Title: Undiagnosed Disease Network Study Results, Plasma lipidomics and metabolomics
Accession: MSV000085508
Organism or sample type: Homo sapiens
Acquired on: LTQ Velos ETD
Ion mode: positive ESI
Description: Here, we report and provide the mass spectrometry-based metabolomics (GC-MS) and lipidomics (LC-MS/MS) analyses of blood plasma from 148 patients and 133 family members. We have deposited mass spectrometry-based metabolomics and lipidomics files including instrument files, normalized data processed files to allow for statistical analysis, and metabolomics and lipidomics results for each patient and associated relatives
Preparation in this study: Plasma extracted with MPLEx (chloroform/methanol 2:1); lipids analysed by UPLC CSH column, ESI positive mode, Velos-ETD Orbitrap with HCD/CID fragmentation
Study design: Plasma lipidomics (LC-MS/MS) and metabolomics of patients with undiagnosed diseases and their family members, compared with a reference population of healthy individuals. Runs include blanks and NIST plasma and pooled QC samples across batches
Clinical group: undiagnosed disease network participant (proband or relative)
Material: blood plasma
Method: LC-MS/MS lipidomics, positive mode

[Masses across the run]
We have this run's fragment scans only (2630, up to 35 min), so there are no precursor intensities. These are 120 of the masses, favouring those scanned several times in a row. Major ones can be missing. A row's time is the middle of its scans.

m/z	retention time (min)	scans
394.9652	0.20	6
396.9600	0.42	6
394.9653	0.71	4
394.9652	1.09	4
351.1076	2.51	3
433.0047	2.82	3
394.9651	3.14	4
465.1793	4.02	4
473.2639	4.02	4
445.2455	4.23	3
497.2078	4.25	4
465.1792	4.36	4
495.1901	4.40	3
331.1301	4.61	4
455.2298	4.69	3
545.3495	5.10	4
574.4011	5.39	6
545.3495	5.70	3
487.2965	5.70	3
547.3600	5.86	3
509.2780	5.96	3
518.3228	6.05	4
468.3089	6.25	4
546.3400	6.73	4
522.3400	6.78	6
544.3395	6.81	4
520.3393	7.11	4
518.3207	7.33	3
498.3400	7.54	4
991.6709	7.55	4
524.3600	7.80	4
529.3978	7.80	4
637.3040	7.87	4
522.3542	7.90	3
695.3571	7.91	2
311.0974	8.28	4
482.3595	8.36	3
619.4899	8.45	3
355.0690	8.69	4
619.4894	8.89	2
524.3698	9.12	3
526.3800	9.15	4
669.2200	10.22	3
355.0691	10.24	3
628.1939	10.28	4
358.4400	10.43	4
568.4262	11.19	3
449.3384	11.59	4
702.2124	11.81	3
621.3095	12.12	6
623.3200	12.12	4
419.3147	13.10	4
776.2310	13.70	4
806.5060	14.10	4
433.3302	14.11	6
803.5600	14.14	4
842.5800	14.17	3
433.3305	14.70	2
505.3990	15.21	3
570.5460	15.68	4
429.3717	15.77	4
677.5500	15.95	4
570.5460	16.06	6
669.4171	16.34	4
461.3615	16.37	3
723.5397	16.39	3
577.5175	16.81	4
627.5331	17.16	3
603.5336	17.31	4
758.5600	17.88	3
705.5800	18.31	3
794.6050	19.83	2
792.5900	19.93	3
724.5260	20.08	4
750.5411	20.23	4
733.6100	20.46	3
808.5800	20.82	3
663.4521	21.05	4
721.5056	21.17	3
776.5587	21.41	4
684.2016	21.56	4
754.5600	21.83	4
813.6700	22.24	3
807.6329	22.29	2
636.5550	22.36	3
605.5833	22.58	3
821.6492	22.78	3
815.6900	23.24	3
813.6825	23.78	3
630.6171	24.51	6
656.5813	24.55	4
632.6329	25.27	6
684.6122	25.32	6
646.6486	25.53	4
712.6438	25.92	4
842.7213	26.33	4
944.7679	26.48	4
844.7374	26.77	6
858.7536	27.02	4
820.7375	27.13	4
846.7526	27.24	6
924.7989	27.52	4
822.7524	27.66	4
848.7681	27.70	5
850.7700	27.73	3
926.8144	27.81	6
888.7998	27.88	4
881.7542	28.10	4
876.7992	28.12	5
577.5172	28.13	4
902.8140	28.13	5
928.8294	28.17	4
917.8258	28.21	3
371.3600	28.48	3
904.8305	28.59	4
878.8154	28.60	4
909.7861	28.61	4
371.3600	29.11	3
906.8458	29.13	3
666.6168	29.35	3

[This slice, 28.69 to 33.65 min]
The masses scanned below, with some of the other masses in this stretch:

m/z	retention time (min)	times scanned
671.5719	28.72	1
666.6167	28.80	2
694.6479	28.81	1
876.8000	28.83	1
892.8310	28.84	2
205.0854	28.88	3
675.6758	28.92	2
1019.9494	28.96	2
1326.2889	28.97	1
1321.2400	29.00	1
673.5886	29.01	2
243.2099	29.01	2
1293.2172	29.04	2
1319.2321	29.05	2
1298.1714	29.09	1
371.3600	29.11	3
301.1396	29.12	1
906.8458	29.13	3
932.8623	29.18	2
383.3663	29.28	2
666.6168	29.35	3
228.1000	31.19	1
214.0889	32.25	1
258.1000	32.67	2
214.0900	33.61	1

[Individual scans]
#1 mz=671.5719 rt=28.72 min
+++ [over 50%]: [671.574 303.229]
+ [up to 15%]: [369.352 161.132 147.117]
A weak lead: CE 18:2, C45H76O2, [M+Na]+. Confidence 0.58.
Fragment ions:
  671.574 precursor
  369.352 C27H45+
  303.229 C18H32NaO2+
  161.132 C12H17+
  147.117 C11H15+

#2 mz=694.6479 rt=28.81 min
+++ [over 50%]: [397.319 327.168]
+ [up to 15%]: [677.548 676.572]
Ion formula probably C47H84NO2+. This scan alone may not settle the call. Some main peaks are unassigned, so the spectrum may be mixed.

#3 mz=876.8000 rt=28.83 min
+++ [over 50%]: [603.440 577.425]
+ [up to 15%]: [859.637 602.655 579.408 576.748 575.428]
Ion formula probably C55H106NO6+. Some main peaks are unassigned, so the spectrum may be mixed.

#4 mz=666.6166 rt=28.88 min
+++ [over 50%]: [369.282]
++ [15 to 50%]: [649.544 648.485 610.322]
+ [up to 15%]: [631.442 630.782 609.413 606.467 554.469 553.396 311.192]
Comes out with scan 1, and the two masses fit one molecule, C45H76O2, as [M+Na]+ there and [M+NH4]+ here. The ion is then C45H80NO2+.

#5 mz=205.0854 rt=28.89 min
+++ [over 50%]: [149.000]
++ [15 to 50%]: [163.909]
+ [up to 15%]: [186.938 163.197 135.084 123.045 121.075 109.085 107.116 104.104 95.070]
The ion is C12H13O3+. This scan alone may not settle the call. Some main peaks are unassigned, so the spectrum may be mixed.

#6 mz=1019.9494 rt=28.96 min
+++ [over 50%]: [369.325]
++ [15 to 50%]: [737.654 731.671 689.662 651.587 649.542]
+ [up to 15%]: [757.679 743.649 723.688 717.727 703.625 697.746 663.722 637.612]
Ion formula probably C72H123O2+. This scan alone may not settle the call. Some main peaks are unassigned, so the spectrum may be mixed.

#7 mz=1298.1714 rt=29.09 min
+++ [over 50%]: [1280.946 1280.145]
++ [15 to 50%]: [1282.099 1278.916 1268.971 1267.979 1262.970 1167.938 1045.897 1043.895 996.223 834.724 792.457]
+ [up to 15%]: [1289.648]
Ion formula probably C90H153O4+. Another ion of the same compound would help confirm this.

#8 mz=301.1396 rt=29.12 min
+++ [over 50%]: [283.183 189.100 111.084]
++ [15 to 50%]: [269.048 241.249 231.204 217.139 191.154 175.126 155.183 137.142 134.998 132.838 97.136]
Ion formula probably C16H22NaO4+. This scan alone may not settle the call. Some main peaks are unassigned, so the spectrum may be mixed.

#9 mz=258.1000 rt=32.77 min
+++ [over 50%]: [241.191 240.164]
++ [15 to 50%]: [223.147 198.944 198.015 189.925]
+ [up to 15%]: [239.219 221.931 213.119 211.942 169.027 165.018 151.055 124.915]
Small ions: 151.055 C12H7+.

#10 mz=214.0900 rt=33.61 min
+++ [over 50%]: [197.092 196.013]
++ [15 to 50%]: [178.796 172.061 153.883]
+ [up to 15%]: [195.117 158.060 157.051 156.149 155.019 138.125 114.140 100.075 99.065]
Small ions: 100.075 C5H10NO+.

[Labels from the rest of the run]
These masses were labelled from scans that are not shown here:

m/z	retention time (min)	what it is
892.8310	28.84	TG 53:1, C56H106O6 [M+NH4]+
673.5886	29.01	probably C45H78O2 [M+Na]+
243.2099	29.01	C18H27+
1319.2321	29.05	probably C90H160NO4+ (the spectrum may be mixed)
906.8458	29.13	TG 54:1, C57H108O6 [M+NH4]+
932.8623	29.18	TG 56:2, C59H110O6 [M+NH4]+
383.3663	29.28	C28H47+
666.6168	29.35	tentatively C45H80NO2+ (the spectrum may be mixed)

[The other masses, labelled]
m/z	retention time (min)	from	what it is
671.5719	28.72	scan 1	tentatively CE 18:2, C45H76O2 [M+Na]+
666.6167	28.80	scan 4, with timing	probably [M+NH4]+ of the molecule that gives 671.5719 (tentatively CE 18:2)
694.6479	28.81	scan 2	tentatively C47H84NO2+ (the spectrum may be mixed)
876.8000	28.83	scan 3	tentatively C55H106NO6+ (the spectrum may be mixed)
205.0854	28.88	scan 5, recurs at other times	probably C12H13O3+ (the spectrum may be mixed) (perhaps background, or a peak's tail)
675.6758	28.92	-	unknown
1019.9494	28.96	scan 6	tentatively C72H123O2+ (the spectrum may be mixed)
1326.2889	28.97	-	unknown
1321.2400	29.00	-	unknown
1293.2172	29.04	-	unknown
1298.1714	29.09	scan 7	tentatively C90H153O4+
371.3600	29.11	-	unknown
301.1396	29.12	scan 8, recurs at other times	tentatively C16H22NaO4+ (the spectrum may be mixed) (perhaps background, or a peak's tail)
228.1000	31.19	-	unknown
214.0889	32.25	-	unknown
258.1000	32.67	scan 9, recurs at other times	unknown (perhaps background, or a peak's tail)
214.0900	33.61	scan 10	unknown

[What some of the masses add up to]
- At 28.72 min, 2 masses probably come from one molecule, tentatively CE 18:2 (C45H76O2): 671.5719 [M+Na]+ and 666.6167 [M+NH4]+.